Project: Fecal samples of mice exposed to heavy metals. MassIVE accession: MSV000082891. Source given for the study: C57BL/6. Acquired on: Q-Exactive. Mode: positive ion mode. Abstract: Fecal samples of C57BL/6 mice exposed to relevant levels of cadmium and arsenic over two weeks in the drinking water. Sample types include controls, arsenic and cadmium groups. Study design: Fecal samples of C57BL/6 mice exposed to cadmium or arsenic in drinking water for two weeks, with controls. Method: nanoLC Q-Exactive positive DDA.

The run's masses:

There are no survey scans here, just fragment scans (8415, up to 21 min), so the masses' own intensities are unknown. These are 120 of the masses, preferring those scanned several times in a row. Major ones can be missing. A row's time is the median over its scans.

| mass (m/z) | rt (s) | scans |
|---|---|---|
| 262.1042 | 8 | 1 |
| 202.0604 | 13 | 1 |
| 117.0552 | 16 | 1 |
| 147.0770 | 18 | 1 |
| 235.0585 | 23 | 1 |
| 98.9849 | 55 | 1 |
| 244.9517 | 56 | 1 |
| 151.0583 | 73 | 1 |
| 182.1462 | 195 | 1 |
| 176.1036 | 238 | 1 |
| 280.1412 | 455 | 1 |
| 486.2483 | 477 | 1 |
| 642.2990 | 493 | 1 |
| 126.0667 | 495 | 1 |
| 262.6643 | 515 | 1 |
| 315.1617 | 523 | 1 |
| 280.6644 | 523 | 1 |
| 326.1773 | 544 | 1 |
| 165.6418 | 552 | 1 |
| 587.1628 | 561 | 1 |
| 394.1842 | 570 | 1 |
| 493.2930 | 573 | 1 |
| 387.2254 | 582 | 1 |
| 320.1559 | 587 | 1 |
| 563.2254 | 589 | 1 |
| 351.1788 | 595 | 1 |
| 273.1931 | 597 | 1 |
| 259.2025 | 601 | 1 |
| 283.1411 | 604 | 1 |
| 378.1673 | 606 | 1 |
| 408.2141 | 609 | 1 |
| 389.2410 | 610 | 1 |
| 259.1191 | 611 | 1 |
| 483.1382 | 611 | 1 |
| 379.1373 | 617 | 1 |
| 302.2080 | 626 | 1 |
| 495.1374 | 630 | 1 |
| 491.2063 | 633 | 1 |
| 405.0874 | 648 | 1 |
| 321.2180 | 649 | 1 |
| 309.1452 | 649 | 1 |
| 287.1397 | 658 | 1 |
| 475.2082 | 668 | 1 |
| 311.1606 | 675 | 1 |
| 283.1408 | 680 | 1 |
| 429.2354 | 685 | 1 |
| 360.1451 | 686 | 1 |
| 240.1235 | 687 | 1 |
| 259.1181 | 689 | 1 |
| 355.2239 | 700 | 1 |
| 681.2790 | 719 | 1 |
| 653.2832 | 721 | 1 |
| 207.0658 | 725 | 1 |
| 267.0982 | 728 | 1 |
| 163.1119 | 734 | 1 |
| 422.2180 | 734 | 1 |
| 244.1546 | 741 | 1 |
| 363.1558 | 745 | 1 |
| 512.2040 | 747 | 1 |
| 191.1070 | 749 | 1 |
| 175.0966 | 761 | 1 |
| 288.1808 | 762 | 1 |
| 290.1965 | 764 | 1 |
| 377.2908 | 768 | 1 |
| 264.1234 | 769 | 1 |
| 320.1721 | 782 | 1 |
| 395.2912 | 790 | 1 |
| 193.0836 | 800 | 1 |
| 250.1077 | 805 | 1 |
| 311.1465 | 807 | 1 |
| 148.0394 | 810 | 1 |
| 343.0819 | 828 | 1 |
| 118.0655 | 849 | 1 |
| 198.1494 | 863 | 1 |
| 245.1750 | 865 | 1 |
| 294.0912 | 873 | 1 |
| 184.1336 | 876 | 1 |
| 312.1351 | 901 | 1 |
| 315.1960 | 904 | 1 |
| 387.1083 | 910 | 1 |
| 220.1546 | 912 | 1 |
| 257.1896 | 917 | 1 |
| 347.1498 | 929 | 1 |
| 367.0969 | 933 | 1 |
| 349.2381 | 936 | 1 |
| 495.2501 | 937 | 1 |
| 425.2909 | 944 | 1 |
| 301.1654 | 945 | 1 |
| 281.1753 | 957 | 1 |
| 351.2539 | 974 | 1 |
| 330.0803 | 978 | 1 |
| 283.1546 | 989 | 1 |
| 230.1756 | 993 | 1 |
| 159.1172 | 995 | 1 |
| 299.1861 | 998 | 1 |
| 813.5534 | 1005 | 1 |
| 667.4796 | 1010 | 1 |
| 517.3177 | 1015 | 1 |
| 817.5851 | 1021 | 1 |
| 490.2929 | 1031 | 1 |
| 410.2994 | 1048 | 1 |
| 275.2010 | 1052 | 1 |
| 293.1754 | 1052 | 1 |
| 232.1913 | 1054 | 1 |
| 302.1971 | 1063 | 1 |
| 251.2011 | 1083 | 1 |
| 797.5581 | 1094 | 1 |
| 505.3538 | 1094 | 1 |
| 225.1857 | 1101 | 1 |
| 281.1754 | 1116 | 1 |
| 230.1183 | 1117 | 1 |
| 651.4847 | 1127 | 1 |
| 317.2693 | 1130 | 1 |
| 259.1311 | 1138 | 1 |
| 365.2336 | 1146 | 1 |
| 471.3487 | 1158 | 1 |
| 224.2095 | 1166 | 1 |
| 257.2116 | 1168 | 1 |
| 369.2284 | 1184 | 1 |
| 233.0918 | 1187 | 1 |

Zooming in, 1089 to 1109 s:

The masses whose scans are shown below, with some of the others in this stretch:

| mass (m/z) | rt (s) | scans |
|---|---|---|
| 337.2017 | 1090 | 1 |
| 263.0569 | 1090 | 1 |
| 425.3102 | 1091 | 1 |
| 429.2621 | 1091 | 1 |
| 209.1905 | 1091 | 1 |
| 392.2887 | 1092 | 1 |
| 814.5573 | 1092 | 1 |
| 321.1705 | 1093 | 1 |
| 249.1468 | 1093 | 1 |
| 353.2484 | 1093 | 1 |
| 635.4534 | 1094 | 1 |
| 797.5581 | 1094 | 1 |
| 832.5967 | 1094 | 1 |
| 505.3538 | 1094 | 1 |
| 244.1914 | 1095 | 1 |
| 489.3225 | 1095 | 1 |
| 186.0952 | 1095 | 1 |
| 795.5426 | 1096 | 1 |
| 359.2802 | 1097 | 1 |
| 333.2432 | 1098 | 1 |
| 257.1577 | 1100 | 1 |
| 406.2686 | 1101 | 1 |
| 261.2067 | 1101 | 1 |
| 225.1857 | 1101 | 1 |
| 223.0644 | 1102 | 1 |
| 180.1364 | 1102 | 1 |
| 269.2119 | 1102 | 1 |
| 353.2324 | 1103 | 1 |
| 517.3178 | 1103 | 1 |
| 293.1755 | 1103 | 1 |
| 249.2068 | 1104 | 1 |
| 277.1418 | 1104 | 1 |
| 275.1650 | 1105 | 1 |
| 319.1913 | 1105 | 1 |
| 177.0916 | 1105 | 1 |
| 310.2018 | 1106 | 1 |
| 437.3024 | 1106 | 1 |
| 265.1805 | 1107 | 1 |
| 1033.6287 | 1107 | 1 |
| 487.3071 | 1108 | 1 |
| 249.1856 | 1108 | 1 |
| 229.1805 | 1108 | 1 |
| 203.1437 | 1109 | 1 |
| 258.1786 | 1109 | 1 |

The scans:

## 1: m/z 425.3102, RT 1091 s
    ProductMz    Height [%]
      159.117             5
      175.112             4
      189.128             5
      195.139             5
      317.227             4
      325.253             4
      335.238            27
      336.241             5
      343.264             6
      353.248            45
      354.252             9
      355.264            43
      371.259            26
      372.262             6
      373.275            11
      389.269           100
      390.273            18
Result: [M+NH4]+ of C24H38O5; a weak lead is CC(CCC(=O)O)C1CCC2C3C(=O)C(O)C4CC(O)CCC4(C)C3CCC12C or something close to it. Likely class: Steroids and steroid derivatives. The selected precursor is its M+1 isotope peak.

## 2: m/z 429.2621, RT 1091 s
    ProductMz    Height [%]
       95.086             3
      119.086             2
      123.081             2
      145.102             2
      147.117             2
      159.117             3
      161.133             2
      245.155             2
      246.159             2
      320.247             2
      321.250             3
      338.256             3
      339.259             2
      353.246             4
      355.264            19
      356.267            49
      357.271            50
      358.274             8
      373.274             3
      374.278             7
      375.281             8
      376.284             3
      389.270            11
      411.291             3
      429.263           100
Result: C24H38NaO5+; most likely C24H38O5 as [M+Na]+. No structure assigned.

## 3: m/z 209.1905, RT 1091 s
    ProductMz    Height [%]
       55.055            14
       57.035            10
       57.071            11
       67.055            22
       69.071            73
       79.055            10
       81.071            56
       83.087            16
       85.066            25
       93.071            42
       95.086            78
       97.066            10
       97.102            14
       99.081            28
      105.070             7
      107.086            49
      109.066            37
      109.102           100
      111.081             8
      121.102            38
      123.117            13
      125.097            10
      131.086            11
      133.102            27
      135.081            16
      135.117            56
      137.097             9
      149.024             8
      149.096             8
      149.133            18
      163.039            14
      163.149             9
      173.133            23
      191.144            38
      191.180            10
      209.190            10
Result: C14H25O+; most likely C14H26O2 as [M+H-H2O]+. No structure assigned. Likely class: Fatty Acyls.
Annotated peaks:
- 55.055 C4H7+
- 57.035 C3H5O+
- 57.071 C4H9+
- 67.055 C5H7+
- 69.071 C5H9+
- 79.055 C6H7+
- 81.071 C6H9+
- 83.087 C6H11+
- 85.066 C5H9O+
- 93.071 C7H9+
- 95.086 C7H11+
- 97.066 C6H9O+
- 97.102 C7H13+
- 99.081 C6H11O+
- 105.070 C8H9+
- 107.086 C8H11+
- 109.066 C7H9O+
- 109.102 C8H13+
- 111.081 C7H11O+
- 121.102 C9H13+
- 123.117 C9H15+
- 125.097 C8H13O+
- 135.117 C10H15+
- 137.097 C9H13O+
- 149.133 C11H17+
- 163.149 C12H19+
- 191.180 C14H23+
- 209.190 C14H25O+ (precursor)

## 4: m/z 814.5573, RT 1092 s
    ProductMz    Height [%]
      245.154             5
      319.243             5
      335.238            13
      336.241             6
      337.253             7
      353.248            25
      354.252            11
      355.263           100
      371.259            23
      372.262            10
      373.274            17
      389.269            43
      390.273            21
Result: Composition C48H77O10+; not identified further. The selected precursor is its M+1 isotope peak.

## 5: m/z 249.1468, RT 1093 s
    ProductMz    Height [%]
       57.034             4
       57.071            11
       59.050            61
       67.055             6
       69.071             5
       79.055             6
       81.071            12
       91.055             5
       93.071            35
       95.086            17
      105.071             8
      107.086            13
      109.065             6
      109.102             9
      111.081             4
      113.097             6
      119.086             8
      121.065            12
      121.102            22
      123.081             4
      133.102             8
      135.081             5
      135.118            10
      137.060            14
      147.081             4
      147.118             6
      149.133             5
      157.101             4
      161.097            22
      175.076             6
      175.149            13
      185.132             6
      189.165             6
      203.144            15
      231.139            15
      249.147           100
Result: C13H22NaO3+; most likely C13H22O3 as [M+Na]+. No structure assigned. This ion alone may not settle the call.
Annotated peaks:
- 57.034 C3H5O+
- 57.071 C4H9+
- 59.050 C3H7O+
- 67.055 C5H7+
- 69.071 C5H9+
- 79.055 C6H7+
- 81.071 C6H9+
- 91.055 C7H7+
- 93.071 C7H9+
- 95.086 C7H11+
- 105.071 C8H9+
- 107.086 C8H11+
- 109.065 C7H9O+
- 109.102 C8H13+
- 111.081 C7H11O+
- 113.097 C7H13O+
- 119.086 C9H11+
- 121.065 C8H9O+
- 121.102 C9H13+
- 123.081 C8H11O+
- 133.102 C10H13+
- 135.081 C9H11O+
- 135.118 C10H15+
- 137.060 C8H9O2+
- 147.081 C10H11O+
- 147.118 C11H15+
- 149.133 C11H17+
- 157.101 C12H13+
- 161.097 C11H13O+
- 175.149 C13H19+
- 249.147 C13H22NaO3+ (precursor)

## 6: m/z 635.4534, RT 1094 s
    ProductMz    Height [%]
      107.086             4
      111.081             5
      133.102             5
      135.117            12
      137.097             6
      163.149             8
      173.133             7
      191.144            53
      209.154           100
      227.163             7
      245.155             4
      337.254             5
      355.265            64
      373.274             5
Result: Tentative composition C37H63O8+.
Annotated peaks:
- 107.086 C8H11+
- 111.081 C7H11O+
- 133.102 C10H13+
- 135.117 C10H15+
- 137.097 C9H13O+
- 163.149 C12H19+
- 173.133 C13H17+
- 191.144 C13H19O+
- 209.154 C13H21O2+
- 245.155 C16H21O2+
- 337.254 C24H33O+
- 355.265 C24H35O2+
- 373.274 C24H37O3+

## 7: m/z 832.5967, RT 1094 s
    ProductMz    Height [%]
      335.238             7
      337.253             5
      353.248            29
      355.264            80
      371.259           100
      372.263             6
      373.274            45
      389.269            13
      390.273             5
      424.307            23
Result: Tentative composition C48H82NO10+.
Annotated peaks:
- 335.238 C24H31O+
- 337.253 C24H33O+
- 353.248 C24H33O2+
- 355.264 C24H35O2+
- 371.259 C24H35O3+
- 373.274 C24H37O3+
- 389.269 C24H37O4+
- 424.307 C24H42NO5+

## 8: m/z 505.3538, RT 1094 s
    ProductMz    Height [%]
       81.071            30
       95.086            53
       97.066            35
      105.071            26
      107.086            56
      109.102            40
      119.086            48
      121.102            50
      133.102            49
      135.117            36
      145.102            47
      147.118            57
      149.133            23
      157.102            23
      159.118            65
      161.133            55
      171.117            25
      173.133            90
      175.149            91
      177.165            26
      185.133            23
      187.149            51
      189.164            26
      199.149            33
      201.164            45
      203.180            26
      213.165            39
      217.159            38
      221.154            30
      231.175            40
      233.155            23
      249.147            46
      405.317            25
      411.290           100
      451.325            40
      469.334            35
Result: C30H49O6+; most likely C30H48O6 as [M+H]+. No structure assigned. Likely class: Prenol lipids.
Annotated peaks:
- 81.071 C6H9+
- 95.086 C7H11+
- 97.066 C6H9O+
- 105.071 C8H9+
- 107.086 C8H11+
- 109.102 C8H13+
- 119.086 C9H11+
- 121.102 C9H13+
- 133.102 C10H13+
- 135.117 C10H15+
- 145.102 C11H13+
- 147.118 C11H15+
- 149.133 C11H17+
- 157.102 C12H13+
- 159.118 C12H15+
- 161.133 C12H17+
- 171.117 C13H15+
- 173.133 C13H17+
- 175.149 C13H19+
- 177.165 C13H21+
- 185.133 C14H17+
- 187.149 C14H19+
- 189.164 C14H21+
- 199.149 C15H19+
- 201.164 C15H21+
- 203.180 C15H23+
- 213.165 C16H21+
- 217.159 C15H21O+
- 221.154 C14H21O2+
- 231.175 C16H23O+
- 233.155 C15H21O2+
- 405.317 C29H41O+
- 411.290 C27H39O3+
- 451.325 C30H43O3+
- 469.334 C30H45O4+

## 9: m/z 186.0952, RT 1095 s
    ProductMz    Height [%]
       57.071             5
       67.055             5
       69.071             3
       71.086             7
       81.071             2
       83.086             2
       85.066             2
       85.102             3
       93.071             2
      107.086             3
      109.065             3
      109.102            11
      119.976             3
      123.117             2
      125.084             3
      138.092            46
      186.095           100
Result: Composition C9H16NOS+; not identified further.
Annotated peaks:
- 57.071 C4H9+
- 67.055 C5H7+
- 69.071 C5H9+
- 71.086 C5H11+
- 81.071 C6H9+
- 83.086 C6H11+
- 85.066 C5H9O+
- 85.102 C6H13+
- 93.071 C7H9+
- 107.086 C8H11+
- 109.065 C7H9O+
- 109.102 C8H13+
- 123.117 C9H15+
- 138.092 C8H12NO+
- 186.095 C9H16NOS+ (precursor)

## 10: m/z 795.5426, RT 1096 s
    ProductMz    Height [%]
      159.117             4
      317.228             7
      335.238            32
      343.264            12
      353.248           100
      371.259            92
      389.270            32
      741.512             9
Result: Tentative composition C48H75O9+. This ion alone may not settle the call.
Annotated peaks:
- 159.117 C12H15+
- 317.228 C24H29+
- 335.238 C24H31O+
- 343.264 C23H35O2+
- 353.248 C24H33O2+
- 371.259 C24H35O3+
- 389.270 C24H37O4+
- 741.512 C48H69O6+

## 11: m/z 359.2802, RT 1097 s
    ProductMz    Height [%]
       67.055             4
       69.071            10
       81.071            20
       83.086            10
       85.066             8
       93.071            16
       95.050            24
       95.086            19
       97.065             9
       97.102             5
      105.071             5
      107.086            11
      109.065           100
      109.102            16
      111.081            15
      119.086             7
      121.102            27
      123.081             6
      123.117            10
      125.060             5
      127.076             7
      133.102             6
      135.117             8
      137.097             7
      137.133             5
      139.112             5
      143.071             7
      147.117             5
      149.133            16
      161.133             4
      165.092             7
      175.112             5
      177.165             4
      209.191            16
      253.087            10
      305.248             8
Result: C20H39O5+; most likely C20H38O5 as [M+H]+. No structure assigned.
Annotated peaks:
- 67.055 C5H7+
- 69.071 C5H9+
- 81.071 C6H9+
- 83.086 C6H11+
- 85.066 C5H9O+
- 93.071 C7H9+
- 95.050 C6H7O+
- 95.086 C7H11+
- 97.065 C6H9O+
- 97.102 C7H13+
- 105.071 C8H9+
- 107.086 C8H11+
- 109.065 C7H9O+
- 109.102 C8H13+
- 111.081 C7H11O+
- 119.086 C9H11+
- 121.102 C9H13+
- 123.081 C8H11O+
- 123.117 C9H15+
- 125.060 C7H9O2+
- 127.076 C7H11O2+
- 133.102 C10H13+
- 135.117 C10H15+
- 137.097 C9H13O+
- 137.133 C10H17+
- 139.112 C9H15O+
- 143.071 C7H11O3+
- 147.117 C11H15+
- 149.133 C11H17+
- 161.133 C12H17+
- 165.092 C10H13O2+
- 175.112 C12H15O+
- 177.165 C13H21+
- 209.191 C14H25O+
- 305.248 C20H33O2+

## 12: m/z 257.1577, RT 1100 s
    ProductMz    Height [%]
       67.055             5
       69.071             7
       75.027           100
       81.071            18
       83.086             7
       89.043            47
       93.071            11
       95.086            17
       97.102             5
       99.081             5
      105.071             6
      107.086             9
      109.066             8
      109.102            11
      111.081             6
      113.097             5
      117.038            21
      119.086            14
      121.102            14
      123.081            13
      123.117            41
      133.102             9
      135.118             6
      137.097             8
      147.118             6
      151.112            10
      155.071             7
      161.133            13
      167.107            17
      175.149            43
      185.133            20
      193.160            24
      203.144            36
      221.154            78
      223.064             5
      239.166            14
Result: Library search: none. Candidate ion formulas, none certain: C14H25O2S+, score 0.88. Assuming C14H25O2S+: peaks explained: 221.154 C14H21O2+, 203.144 C14H19O+, 193.160 C13H21O+, 185.133 C14H17+, 175.149 C13H19+, 167.107 C10H15O2+, 161.133 C12H17+, 151.112 C10H15O+, 147.118 C11H15+, 137.097 C9H13O+, 135.118 C10H15+, 133.102 C10H13+, 123.117 C9H15+, 123.081 C8H11O+, 121.102 C9H13+, 119.086 C9H11+, 117.038 C5H9OS+, 113.097 C7H13O+, 111.081 C7H11O+, 109.102 C8H13+, 109.066 C7H9O+, 107.086 C8H11+, 105.071 C8H9+, 99.081 C6H11O+, 97.102 C7H13+, 95.086 C7H11+, 93.071 C7H9+, 89.043 C4H9S+, 83.086 C6H11+, 81.071 C6H9+, 75.027 C3H7S+, 69.071 C5H9+, 67.055 C5H7+.

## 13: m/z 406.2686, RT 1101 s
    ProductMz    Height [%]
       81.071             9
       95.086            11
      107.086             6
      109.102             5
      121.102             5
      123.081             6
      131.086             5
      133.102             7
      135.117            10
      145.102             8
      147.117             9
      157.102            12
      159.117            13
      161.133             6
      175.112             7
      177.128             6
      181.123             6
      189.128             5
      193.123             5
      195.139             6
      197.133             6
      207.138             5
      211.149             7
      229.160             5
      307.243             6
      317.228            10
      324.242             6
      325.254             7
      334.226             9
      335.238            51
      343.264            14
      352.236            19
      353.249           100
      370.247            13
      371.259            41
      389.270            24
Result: Tentative composition C24H37O5+. The selected precursor is its M+1 isotope peak.

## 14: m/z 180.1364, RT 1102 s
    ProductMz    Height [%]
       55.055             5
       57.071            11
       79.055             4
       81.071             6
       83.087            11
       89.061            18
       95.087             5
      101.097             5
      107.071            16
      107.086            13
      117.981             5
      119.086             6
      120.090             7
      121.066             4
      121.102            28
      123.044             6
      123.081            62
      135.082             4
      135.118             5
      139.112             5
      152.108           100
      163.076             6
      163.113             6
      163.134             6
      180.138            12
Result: Tentative composition C9H19NNaO+. This ion alone may not settle the call.

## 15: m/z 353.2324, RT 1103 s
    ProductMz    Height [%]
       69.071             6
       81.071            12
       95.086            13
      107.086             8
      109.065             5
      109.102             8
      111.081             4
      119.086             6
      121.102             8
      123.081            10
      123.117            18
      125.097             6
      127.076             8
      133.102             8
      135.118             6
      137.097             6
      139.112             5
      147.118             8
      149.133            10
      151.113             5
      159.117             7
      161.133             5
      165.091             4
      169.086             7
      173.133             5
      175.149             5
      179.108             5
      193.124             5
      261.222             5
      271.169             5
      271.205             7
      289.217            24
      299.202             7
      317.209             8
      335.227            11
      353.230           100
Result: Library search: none. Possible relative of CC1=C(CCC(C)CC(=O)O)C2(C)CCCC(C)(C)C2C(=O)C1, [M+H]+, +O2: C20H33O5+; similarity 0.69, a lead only. Candidate ion formulas, none certain: C20H33O5+, score 0.34. Neutral losses: 3 H2O to 299.202, CH2O2 + H2O to 289.217. Fragments with one fitting formula: 173.133 C13H17+, 161.133 C12H17+, 159.117 C12H15+, 151.113 C10H15O+, 149.133 C11H17+, 147.118 C11H15+, 139.112 C9H15O+, 137.097 C9H13O+, 135.118 C10H15+, 133.102 C10H13+, 127.076 C7H11O2+, 125.097 C8H13O+, 123.117 C9H15+, 123.081 C8H11O+, 121.102 C9H13+, 119.086 C9H11+, 111.081 C7H11O+, 109.102 C8H13+, 109.065 C7H9O+, 107.086 C8H11+, 95.086 C7H11+, 81.071 C6H9+, 69.071 C5H9+.

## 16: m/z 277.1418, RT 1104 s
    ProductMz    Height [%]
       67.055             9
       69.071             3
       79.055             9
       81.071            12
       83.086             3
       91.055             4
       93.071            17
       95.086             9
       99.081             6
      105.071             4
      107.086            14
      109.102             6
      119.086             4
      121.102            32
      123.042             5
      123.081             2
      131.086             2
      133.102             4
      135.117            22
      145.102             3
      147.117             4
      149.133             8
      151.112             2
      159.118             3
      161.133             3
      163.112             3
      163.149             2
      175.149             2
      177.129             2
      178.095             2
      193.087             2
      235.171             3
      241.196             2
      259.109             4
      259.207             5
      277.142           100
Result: C14H22NaO4+; most likely C14H22O4 as [M+Na]+. No structure assigned.
Annotated peaks:
- 67.055 C5H7+
- 69.071 C5H9+
- 79.055 C6H7+
- 81.071 C6H9+
- 83.086 C6H11+
- 91.055 C7H7+
- 93.071 C7H9+
- 95.086 C7H11+
- 99.081 C6H11O+
- 105.071 C8H9+
- 107.086 C8H11+
- 109.102 C8H13+
- 119.086 C9H11+
- 121.102 C9H13+
- 123.042 C5H8NaO2+
- 123.081 C8H11O+
- 131.086 C10H11+
- 133.102 C10H13+
- 135.117 C10H15+
- 145.102 C11H13+
- 147.117 C11H15+
- 149.133 C11H17+
- 151.112 C10H15O+
- 159.118 C12H15+
- 161.133 C12H17+
- 163.112 C11H15O+
- 163.149 C12H19+
- 175.149 C13H19+
- 177.129 C12H17O+
- 193.087 C11H13O3+
- 277.142 C14H22NaO4+ (precursor)

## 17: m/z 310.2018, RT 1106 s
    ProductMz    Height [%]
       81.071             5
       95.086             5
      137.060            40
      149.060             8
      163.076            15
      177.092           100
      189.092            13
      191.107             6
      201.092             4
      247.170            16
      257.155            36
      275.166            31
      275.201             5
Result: Composition C17H28NO4+; not identified further.
Annotated peaks:
- 81.071 C6H9+
- 95.086 C7H11+
- 137.060 C8H9O2+
- 149.060 C9H9O2+
- 163.076 C10H11O2+
- 177.092 C11H13O2+
- 191.107 C12H15O2+
- 247.170 C16H23O2+
- 257.155 C17H21O2+
- 275.166 C17H23O3+

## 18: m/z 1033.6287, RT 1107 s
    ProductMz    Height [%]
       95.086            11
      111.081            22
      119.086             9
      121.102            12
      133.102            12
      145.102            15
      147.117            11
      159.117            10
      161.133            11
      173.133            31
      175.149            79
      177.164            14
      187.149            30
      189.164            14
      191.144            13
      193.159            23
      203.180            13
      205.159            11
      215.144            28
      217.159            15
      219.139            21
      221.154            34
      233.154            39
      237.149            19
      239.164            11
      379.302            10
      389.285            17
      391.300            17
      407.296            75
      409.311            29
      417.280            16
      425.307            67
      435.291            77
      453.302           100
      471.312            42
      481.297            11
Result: Tentative composition C60H89O14+.
Annotated peaks:
- 95.086 C7H11+
- 111.081 C7H11O+
- 119.086 C9H11+
- 121.102 C9H13+
- 133.102 C10H13+
- 145.102 C11H13+
- 147.117 C11H15+
- 159.117 C12H15+
- 161.133 C12H17+
- 173.133 C13H17+
- 175.149 C13H19+
- 177.164 C13H21+
- 187.149 C14H19+
- 189.164 C14H21+
- 191.144 C13H19O+
- 193.159 C13H21O+
- 203.180 C15H23+
- 205.159 C14H21O+
- 215.144 C15H19O+
- 217.159 C15H21O+
- 219.139 C14H19O2+
- 221.154 C14H21O2+
- 233.154 C15H21O2+
- 379.302 C27H39O+
- 389.285 C28H37O+
- 391.300 C28H39O+
- 407.296 C28H39O2+
- 409.311 C28H41O2+
- 417.280 C29H37O2+
- 425.307 C28H41O3+
- 435.291 C29H39O3+
- 453.302 C29H41O4+
- 471.312 C29H43O5+
- 481.297 C30H41O5+

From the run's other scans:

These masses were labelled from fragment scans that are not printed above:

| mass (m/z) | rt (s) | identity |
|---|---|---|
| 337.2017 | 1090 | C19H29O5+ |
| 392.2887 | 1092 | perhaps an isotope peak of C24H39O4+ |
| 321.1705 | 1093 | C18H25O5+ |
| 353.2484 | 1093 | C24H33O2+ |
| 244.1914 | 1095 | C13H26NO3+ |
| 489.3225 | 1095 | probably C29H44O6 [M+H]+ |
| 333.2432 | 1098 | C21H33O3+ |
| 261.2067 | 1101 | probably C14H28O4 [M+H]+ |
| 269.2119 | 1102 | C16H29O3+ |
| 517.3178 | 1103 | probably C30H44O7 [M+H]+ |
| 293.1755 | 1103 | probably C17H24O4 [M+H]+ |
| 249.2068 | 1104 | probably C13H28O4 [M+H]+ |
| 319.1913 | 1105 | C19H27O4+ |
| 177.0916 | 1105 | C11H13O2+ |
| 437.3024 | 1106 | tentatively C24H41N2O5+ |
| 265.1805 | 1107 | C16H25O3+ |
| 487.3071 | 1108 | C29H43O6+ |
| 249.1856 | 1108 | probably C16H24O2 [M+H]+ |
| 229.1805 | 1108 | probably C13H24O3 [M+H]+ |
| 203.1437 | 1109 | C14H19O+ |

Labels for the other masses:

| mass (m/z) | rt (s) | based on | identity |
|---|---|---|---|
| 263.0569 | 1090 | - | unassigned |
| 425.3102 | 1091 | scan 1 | perhaps an isotope peak of C24H42NO5+ |
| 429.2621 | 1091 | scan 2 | probably C24H38O5 [M+Na]+ |
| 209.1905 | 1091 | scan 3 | probably C14H26O2 [M+H-H2O]+ |
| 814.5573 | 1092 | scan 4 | perhaps an isotope peak of C48H77O10+ |
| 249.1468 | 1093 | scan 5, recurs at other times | probably C13H22O3 [M+Na]+ (perhaps background, or a peak's tail) |
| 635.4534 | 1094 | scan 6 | tentatively C37H63O8+ |
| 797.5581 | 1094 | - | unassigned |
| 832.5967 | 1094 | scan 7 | tentatively C48H82NO10+ |
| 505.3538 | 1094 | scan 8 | probably C30H48O6 [M+H]+ |
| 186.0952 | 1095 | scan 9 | C9H16NOS+ |
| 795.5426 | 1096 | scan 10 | tentatively C48H75O9+ |
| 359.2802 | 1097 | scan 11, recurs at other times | probably C20H38O5 [M+H]+ (perhaps background, or a peak's tail) |
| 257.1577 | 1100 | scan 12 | unassigned |
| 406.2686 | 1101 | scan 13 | perhaps an isotope peak of C24H37O5+ |
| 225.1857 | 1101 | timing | probably [M+H-2H2O]+ of the molecule that gives 261.2067 (C14H28O4) |
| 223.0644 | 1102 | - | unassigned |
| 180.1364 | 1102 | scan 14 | tentatively C9H19NNaO+ |
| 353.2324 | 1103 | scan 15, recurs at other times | unassigned (perhaps background, or a peak's tail) |
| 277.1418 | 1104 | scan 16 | probably C14H22O4 [M+Na]+ |
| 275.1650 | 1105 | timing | probably [M+H-H2O]+ of the molecule that gives 293.1755 (C17H24O4) |
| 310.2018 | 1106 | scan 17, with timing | probably [M+NH4]+ of the molecule that gives 293.1755 (C17H24O4) |
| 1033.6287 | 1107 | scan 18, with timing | probably [2M+H]+ of the molecule that gives 517.3178 (C30H44O7) |
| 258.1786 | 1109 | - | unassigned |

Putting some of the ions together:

- At 1101 s, 2 masses probably come from one molecule, C14H28O4: 261.2067 [M+H]+ and 225.1857 [M+H-2H2O]+.
- At 1103 s, 2 masses probably come from one molecule, C30H44O7: 517.3178 [M+H]+ and 1033.6287 [2M+H]+.
- At 1103 s, 3 masses probably come from one molecule, C17H24O4: 293.1755 [M+H]+, 310.2018 [M+NH4]+ and 275.1650 [M+H-H2O]+.